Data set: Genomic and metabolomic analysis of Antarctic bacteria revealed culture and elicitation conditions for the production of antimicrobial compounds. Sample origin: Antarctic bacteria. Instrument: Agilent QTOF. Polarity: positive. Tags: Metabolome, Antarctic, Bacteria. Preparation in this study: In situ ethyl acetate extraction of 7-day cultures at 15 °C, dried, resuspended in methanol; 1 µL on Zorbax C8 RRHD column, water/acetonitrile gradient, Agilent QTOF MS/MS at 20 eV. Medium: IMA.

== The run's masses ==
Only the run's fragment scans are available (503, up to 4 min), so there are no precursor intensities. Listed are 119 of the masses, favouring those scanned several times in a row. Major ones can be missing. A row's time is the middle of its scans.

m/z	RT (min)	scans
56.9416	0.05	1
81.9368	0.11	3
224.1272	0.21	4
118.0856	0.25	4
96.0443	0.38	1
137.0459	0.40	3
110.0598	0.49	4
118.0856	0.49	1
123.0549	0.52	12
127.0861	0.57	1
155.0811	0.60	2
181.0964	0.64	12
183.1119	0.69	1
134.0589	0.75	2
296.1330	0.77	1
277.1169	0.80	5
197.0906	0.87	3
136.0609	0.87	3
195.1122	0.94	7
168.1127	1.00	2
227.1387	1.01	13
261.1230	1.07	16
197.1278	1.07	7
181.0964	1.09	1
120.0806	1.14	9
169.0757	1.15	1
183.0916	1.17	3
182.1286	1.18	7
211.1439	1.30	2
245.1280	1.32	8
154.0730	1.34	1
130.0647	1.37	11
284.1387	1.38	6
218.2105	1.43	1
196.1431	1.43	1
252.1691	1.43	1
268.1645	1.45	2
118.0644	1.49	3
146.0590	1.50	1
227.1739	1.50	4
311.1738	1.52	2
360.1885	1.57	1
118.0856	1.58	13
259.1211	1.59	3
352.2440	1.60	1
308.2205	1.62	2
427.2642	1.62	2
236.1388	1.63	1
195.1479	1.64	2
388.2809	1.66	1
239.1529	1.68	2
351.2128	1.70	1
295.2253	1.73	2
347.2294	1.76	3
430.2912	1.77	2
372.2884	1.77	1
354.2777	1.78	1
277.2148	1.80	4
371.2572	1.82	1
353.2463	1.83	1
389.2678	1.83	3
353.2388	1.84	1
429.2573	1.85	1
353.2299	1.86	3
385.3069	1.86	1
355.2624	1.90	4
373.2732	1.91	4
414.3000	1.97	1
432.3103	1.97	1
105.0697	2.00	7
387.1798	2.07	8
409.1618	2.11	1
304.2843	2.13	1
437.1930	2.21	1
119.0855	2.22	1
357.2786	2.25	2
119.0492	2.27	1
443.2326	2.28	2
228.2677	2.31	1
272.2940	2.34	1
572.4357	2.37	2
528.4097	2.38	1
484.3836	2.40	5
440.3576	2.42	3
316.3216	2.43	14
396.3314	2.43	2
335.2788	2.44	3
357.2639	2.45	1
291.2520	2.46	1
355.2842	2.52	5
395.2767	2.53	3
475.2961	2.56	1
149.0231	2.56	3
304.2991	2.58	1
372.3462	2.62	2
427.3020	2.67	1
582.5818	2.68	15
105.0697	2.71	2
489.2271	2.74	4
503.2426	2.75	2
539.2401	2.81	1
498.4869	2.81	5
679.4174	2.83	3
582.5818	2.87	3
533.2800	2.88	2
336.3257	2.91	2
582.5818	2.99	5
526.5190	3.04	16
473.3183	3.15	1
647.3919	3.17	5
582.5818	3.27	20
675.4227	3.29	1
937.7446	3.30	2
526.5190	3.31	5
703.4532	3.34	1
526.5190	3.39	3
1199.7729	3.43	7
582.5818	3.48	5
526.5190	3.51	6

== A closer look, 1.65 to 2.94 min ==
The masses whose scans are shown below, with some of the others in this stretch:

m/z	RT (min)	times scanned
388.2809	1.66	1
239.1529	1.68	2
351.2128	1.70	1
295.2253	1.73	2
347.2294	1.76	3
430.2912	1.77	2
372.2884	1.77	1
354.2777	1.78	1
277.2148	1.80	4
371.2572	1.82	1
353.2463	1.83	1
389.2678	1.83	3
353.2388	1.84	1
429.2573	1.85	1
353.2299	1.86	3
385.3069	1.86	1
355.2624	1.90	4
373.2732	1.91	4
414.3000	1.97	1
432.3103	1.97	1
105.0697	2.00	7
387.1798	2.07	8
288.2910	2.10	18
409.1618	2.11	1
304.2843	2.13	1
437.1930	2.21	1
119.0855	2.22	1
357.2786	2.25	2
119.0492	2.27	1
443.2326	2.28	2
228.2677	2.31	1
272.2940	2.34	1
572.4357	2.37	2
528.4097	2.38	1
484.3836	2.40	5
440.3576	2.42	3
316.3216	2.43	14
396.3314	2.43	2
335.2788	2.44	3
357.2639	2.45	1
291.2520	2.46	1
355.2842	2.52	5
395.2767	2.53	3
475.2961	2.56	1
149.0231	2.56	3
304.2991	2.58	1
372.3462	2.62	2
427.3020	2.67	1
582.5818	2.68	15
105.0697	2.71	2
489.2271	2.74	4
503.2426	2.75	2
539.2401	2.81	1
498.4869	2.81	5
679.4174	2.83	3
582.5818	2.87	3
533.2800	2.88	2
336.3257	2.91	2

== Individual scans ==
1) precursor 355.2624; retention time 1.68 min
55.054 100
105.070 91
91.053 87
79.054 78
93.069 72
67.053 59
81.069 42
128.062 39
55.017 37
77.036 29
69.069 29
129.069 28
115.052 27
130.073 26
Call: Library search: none. Formula candidates: C24H35O2+ 0.74. If C24H35O2+: fragments: 129.069 C10H9+, 115.052 C9H7+, 105.070 C8H9+, 93.069 C7H9+, 91.053 C7H7+, 81.069 C6H9+, 79.054 C6H7+, 69.069 C5H9+, 67.053 C5H7+, 55.054 C4H7+, 55.017 C3H3O+.

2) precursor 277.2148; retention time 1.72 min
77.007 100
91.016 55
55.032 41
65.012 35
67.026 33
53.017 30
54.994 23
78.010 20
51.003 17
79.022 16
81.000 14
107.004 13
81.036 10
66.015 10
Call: Ion formula C18H29O2+; adduct and structure open. A better scan would help confirm this. Some main peaks are unassigned, so the spectrum may be mixed.

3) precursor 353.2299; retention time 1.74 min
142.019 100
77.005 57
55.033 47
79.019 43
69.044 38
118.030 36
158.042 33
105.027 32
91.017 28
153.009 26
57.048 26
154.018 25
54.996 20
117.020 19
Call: Ion formula probably C20H33O5+. A better scan would help confirm this. Some main peaks are unassigned, so the spectrum may be mixed.

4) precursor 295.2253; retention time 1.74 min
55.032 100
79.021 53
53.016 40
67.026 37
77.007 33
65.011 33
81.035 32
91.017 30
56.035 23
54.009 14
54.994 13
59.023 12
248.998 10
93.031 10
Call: Ion formula C18H31O3+; adduct and structure open. A better scan would help confirm this. Some main peaks are unassigned, so the spectrum may be mixed.

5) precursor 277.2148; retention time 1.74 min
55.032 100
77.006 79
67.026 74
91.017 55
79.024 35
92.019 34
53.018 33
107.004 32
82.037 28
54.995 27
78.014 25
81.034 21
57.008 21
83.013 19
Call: Ion formula C18H29O2+; adduct and structure open. A better scan would help confirm this. Some main peaks are unassigned, so the spectrum may be mixed.

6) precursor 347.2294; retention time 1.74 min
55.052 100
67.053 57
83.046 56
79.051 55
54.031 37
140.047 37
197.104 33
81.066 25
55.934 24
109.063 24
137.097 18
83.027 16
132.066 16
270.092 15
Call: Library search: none. No formula scored well.

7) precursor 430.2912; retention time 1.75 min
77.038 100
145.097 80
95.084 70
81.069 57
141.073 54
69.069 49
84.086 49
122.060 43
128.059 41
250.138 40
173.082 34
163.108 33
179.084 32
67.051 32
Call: Ion formula probably C26H40NO4+. A better scan would help confirm this. Some main peaks are unassigned, so the spectrum may be mixed.

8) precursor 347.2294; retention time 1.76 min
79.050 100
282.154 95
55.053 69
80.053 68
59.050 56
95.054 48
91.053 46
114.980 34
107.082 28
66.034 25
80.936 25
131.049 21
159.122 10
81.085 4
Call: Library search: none. No formula scored well. By mass alone: 66.034 C4H4N+, 59.050 C3H7O+, 55.053 C4H7+.

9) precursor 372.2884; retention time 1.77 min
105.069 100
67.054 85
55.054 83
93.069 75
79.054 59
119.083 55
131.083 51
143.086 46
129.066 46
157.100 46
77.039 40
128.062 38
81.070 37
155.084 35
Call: Ion formula probably C24H38NO2+.
Fragment ions:
m/z 55.054 C4H7+
m/z 67.054 C5H7+
m/z 77.039 C6H5+
m/z 79.054 C6H7+
m/z 81.070 C6H9+
m/z 93.069 C7H9+
m/z 105.069 C8H9+
m/z 143.086 C11H11+
m/z 155.084 C12H11+
m/z 157.100 C12H13+

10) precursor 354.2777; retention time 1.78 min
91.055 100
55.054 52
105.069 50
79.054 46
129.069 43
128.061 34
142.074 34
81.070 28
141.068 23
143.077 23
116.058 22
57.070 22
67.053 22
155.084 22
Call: Ion formula probably C24H36NO+. Another ion of the same compound would help confirm this.
Fragment ions:
m/z 55.054 C4H7+
m/z 57.070 C4H9+
m/z 67.053 C5H7+
m/z 79.054 C6H7+
m/z 81.070 C6H9+
m/z 91.055 C7H7+
m/z 105.069 C8H9+
m/z 129.069 C10H9+
m/z 141.068 C11H9+
m/z 155.084 C12H11+

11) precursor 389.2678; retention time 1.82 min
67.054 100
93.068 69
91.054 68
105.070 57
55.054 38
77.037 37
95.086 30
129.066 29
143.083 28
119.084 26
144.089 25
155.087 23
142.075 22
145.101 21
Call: Ion formula probably C24H37O4+.
Fragment ions:
m/z 55.054 C4H7+
m/z 67.054 C5H7+
m/z 77.037 C6H5+
m/z 91.054 C7H7+
m/z 95.086 C7H11+
m/z 105.070 C8H9+
m/z 119.084 C9H11+
m/z 145.101 C11H13+

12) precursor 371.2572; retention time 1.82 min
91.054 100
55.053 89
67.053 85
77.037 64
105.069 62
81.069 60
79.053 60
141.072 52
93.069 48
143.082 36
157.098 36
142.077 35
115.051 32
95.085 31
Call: C24H35O3+; most likely C24H34O3 as [M+H]+. No structure assigned.
Fragment ions:
m/z 55.053 C4H7+
m/z 67.053 C5H7+
m/z 77.037 C6H5+
m/z 79.053 C6H7+
m/z 81.069 C6H9+
m/z 91.054 C7H7+
m/z 93.069 C7H9+
m/z 95.085 C7H11+
m/z 105.069 C8H9+

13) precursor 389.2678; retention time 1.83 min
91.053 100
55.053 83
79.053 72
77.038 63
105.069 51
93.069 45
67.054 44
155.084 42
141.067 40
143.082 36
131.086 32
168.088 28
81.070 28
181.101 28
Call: Ion formula probably C24H37O4+.
Fragment ions:
m/z 55.053 C4H7+
m/z 67.054 C5H7+
m/z 77.038 C6H5+
m/z 79.053 C6H7+
m/z 81.070 C6H9+
m/z 91.053 C7H7+
m/z 93.069 C7H9+
m/z 105.069 C8H9+
m/z 131.086 C10H11+
m/z 155.084 C12H11+
m/z 181.101 C14H13+

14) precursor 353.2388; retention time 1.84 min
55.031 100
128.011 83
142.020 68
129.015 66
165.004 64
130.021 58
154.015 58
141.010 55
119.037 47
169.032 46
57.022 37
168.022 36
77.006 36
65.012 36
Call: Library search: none. No formula scored well.

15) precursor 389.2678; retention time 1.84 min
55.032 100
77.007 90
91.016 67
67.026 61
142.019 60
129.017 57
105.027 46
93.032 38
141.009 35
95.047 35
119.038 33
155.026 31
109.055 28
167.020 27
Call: Ion formula probably C24H37O4+. A better scan would help confirm this. Some main peaks are unassigned, so the spectrum may be mixed.

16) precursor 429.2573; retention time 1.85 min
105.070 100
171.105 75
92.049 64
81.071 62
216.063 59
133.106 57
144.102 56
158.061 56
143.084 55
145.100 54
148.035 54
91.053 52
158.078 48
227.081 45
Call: Ion formula probably C24H38NaO5+. A better scan would help confirm this. Some main peaks are unassigned, so the spectrum may be mixed.

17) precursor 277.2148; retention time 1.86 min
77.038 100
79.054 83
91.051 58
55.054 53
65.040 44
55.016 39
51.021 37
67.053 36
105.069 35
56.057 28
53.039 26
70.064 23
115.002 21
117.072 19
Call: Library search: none. No formula scored well. By mass alone: 79.054 C6H7+, 70.064 C4H8N+, 65.040 C5H5+, 55.054 C4H7+, 53.039 C4H5+. Possible markers: 70.064 (proline immonium).

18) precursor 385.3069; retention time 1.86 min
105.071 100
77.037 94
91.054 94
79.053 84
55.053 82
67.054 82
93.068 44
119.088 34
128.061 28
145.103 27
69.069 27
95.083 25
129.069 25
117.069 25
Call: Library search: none. No formula scored well. By mass alone: 69.069 C5H9+, 67.054 C5H7+, 55.053 C4H7+.

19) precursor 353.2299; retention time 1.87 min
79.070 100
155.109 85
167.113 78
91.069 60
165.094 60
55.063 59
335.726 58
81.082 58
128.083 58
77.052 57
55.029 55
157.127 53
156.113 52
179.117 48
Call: Ion formula probably C20H33O5+. A better scan would help confirm this. Some main peaks are unassigned, so the spectrum may be mixed.

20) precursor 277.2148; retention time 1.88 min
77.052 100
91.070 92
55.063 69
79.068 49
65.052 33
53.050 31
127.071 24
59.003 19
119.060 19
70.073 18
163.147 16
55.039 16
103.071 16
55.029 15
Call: Ion formula probably C18H29O2+. A better scan would help confirm this. Some main peaks are unassigned, so the spectrum may be mixed.

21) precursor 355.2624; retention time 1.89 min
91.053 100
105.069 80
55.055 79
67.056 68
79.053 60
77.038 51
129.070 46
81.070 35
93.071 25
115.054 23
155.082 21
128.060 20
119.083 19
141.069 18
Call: Ion formula C24H35O2+; adduct and structure open. Another ion of the same compound would help confirm this.
Fragment ions:
m/z 55.055 C4H7+
m/z 77.038 C6H5+
m/z 79.053 C6H7+
m/z 81.070 C6H9+
m/z 91.053 C7H7+
m/z 93.071 C7H9+
m/z 105.069 C8H9+
m/z 115.054 C9H7+
m/z 129.070 C10H9+
m/z 141.069 C11H9+

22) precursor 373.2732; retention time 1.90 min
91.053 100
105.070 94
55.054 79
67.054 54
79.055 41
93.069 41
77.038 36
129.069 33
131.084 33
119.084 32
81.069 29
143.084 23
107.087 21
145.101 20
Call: C24H37O3+; most likely C24H36O3 as [M+H]+. No structure assigned. Class: Steroids and steroid derivatives.
Fragment ions:
m/z 55.054 C4H7+
m/z 67.054 C5H7+
m/z 77.038 C6H5+
m/z 79.055 C6H7+
m/z 81.069 C6H9+
m/z 91.053 C7H7+
m/z 93.069 C7H9+
m/z 105.070 C8H9+
m/z 107.087 C8H11+
m/z 119.084 C9H11+
m/z 129.069 C10H9+
m/z 131.084 C10H11+
m/z 143.084 C11H11+
m/z 145.101 C11H13+

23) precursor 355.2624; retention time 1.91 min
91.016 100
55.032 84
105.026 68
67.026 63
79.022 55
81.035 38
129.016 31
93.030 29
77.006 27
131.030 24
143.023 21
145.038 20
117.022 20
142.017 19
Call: Elutes with scan 22, and the two masses fit one molecule, C24H36O3, as [M+H]+ there and [M+H-H2O]+ here. That would make the ion C24H35O2+.

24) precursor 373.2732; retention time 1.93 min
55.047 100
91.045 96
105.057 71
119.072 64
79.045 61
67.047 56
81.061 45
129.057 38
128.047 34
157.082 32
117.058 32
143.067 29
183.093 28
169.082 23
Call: Ion formula C24H37O3+; adduct and structure open. A better scan would help confirm this. Some main peaks are unassigned, so the spectrum may be mixed.

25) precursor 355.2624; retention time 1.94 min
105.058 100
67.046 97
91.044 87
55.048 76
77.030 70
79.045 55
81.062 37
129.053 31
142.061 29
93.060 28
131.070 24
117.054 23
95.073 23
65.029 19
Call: Appears at about the same time as scan 22, and the two masses fit one molecule, C24H36O3, as [M+H]+ there and [M+H-H2O]+ here. The ion is then C24H35O2+.

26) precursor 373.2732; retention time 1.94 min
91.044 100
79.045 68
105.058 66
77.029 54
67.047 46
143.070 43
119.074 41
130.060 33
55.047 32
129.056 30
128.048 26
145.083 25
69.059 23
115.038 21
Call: Ion formula C24H37O3+; adduct and structure open. A better scan would help confirm this. Some main peaks are unassigned, so the spectrum may be mixed.

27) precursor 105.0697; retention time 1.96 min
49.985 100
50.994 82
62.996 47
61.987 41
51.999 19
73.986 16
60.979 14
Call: Ion formula probably C8H9+. Some main peaks are unassigned, so the spectrum may be mixed.

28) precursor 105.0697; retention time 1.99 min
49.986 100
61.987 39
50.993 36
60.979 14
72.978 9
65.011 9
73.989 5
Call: Ion formula probably C8H9+. Some main peaks are unassigned, so the spectrum may be mixed.

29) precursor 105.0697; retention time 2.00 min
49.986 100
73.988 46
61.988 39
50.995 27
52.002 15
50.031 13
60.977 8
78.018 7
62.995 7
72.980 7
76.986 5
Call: Ion formula probably C8H9+. Some main peaks are unassigned, so the spectrum may be mixed.

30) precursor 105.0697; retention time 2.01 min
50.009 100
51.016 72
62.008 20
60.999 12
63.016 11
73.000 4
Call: Ion formula C8H9+; adduct and structure open. Some main peaks are unassigned, so the spectrum may be mixed.

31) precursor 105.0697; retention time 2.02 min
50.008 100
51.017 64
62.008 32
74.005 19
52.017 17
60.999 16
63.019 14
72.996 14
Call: Ion formula C8H9+; adduct and structure open. Some main peaks are unassigned, so the spectrum may be mixed.

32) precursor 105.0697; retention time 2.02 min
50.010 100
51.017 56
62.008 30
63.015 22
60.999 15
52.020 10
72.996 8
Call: Ion formula C8H9+; adduct and structure open. Some main peaks are unassigned, so the spectrum may be mixed.

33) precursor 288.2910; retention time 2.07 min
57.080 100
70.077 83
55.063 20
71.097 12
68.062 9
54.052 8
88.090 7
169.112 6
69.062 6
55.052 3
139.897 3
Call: Ion formula probably C17H38NO2+. A better scan would help confirm this. Some main peaks are unassigned, so the spectrum may be mixed.

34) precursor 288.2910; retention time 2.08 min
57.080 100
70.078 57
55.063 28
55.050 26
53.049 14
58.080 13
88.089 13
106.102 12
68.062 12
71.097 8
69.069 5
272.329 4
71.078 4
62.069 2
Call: Ion formula C17H38NO2+; adduct and structure open. A better scan would help confirm this. Some main peaks are unassigned, so the spectrum may be mixed.

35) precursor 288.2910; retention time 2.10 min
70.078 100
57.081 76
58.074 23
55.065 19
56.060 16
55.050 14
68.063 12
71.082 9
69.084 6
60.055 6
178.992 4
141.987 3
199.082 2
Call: Ion formula probably C17H38NO2+. A better scan would help confirm this. Some main peaks are unassigned, so the spectrum may be mixed.

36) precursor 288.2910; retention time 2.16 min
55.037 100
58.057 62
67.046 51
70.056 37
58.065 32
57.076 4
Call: Ion formula C17H38NO2+; adduct and structure open. A better scan would help confirm this. Some main peaks are unassigned, so the spectrum may be mixed.

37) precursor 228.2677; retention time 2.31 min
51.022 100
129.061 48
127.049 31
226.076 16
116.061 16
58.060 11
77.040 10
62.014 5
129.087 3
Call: Ion formula probably C15H34N+.

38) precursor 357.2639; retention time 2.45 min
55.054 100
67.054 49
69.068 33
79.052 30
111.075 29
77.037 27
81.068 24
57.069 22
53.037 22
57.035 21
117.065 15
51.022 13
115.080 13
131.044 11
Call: C20H37O5+; most likely C20H36O5 as [M+H]+. No structure assigned.
Fragment ions:
m/z 51.022 C4H3+
m/z 53.037 C4H5+
m/z 55.054 C4H7+
m/z 57.035 C3H5O+
m/z 57.069 C4H9+
m/z 67.054 C5H7+
m/z 81.068 C6H9+

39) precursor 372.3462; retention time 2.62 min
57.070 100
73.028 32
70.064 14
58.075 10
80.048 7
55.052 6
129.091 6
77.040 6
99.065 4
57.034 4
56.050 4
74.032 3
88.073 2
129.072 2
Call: Ion formula C22H46NO3+; adduct and structure open. Class: Fatty Acyls.
Fragment ions:
m/z 55.052 C4H7+
m/z 57.070 C4H9+
m/z 70.064 C4H8N+
m/z 73.028 C3H5O2+
m/z 77.040 C6H5+
m/z 80.048 C5H6N+
m/z 129.091 C7H13O2+

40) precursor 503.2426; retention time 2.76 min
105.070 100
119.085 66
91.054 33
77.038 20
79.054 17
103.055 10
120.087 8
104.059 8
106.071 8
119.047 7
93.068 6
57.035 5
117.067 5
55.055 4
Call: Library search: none. Formula candidates: C22H40NaO11+ 0.08. By mass alone: 105.070 C8H9+, 103.055 C8H7+, 77.038 C6H5+.

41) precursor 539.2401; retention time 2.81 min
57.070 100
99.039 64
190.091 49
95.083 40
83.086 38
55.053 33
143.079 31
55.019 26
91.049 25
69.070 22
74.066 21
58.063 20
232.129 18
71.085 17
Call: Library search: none. No formula scored well. By mass alone: 83.086 C6H11+, 71.085 C5H11+, 69.070 C5H9+, 57.070 C4H9+, 55.053 C4H7+, 55.019 C3H3O+.

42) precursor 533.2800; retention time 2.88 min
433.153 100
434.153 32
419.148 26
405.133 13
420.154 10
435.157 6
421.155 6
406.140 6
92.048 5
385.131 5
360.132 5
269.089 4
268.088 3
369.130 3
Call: [M+H]+ of C35H36N2O3; best candidate, uncertain: 2-Anilino-3-methyl-6-(dibutylamino)fluoran, CCCCN(CCCC)c1ccc2c(c1)Oc1cc(C)c(Nc3ccccc3)cc1C21OC(=O)c2ccccc21. Class: Benzopyrans.
Structure candidates for C35H36N2O3 [M+H]+, most likely first:
0.59 2-Anilino-3-methyl-6-(dibutylamino)fluoran, CCCCN(CCCC)c1ccc2c(c1)Oc1cc(C)c(Nc3ccccc3)cc1C21OC(=O)c2ccccc21
0.41 not listed
Fragment ions:
m/z 92.048 C6H6N+
m/z 269.089 C15H13N2O3+
m/z 406.140 C27H20NO3+
m/z 433.153 C28H21N2O3+

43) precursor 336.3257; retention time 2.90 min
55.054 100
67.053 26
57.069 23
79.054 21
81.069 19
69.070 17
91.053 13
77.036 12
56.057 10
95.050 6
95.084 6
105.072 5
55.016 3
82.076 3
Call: Ion formula C22H42NO+; adduct and structure open.
Fragment ions:
m/z 55.054 C4H7+
m/z 57.069 C4H9+
m/z 67.053 C5H7+
m/z 69.070 C5H9+
m/z 79.054 C6H7+
m/z 81.069 C6H9+
m/z 91.053 C7H7+
m/z 95.050 C6H7O+
m/z 95.084 C7H11+

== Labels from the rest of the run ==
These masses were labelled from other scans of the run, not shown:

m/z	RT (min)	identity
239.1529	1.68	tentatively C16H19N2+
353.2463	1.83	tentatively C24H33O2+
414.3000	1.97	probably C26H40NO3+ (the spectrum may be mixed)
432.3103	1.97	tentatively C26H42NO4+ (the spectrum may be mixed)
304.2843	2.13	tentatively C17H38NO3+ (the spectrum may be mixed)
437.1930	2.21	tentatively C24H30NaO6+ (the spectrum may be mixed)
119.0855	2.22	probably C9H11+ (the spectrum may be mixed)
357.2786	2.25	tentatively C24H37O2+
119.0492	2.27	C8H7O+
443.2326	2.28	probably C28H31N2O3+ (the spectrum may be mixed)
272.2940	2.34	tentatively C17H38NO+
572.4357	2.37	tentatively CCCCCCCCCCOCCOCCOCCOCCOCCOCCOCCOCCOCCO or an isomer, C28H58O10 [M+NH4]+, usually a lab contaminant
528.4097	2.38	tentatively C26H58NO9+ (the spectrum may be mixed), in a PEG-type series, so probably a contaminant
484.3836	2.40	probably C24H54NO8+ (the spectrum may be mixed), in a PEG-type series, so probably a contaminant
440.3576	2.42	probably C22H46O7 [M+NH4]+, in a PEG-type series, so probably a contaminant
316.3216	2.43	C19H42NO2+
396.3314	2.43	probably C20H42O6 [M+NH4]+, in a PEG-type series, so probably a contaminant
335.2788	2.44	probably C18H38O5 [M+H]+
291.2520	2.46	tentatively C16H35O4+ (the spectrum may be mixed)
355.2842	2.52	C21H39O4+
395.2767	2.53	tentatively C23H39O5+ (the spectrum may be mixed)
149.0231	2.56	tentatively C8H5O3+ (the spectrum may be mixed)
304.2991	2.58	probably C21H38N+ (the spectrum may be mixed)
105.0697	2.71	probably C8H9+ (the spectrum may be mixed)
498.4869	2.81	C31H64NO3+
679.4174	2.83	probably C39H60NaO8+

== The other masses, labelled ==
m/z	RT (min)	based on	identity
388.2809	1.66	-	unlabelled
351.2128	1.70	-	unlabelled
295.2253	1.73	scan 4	probably C18H31O3+ (the spectrum may be mixed)
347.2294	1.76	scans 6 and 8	unlabelled
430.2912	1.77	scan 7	tentatively C26H40NO4+ (the spectrum may be mixed)
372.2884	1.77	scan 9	tentatively C24H38NO2+
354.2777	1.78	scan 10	tentatively C24H36NO+
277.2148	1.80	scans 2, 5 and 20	probably C18H29O2+ (the spectrum may be mixed)
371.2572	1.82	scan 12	probably C24H34O3 [M+H]+
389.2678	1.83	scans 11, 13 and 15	tentatively C24H37O4+
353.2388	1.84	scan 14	unlabelled
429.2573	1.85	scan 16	tentatively C24H38NaO5+ (the spectrum may be mixed)
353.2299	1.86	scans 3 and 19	tentatively C20H33O5+ (the spectrum may be mixed)
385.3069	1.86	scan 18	unlabelled
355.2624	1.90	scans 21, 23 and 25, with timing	probably [M+H-H2O]+ of the molecule that gives 373.2732 (C24H36O3)
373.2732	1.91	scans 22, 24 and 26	probably C24H36O3 [M+H]+
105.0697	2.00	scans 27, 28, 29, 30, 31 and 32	tentatively C8H9+ (the spectrum may be mixed)
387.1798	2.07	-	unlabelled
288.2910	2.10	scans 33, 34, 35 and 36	tentatively C17H38NO2+ (the spectrum may be mixed)
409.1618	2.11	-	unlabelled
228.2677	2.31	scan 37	tentatively C15H34N+
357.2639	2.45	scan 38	probably C20H36O5 [M+H]+
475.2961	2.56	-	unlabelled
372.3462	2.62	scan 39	C22H46NO3+
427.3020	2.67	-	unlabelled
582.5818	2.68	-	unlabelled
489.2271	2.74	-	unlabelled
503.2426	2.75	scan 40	unlabelled
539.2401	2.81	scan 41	unlabelled
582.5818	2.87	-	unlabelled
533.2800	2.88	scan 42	tentatively 2-Anilino-3-methyl-6-(dibutylamino)fluoran, C35H36N2O3 [M+H]+, usually a lab contaminant
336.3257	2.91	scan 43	C22H42NO+

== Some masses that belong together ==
- At 1.91 min, 2 masses probably come from one molecule, C24H36O3: 373.2732 [M+H]+ and 355.2624 [M+H-H2O]+.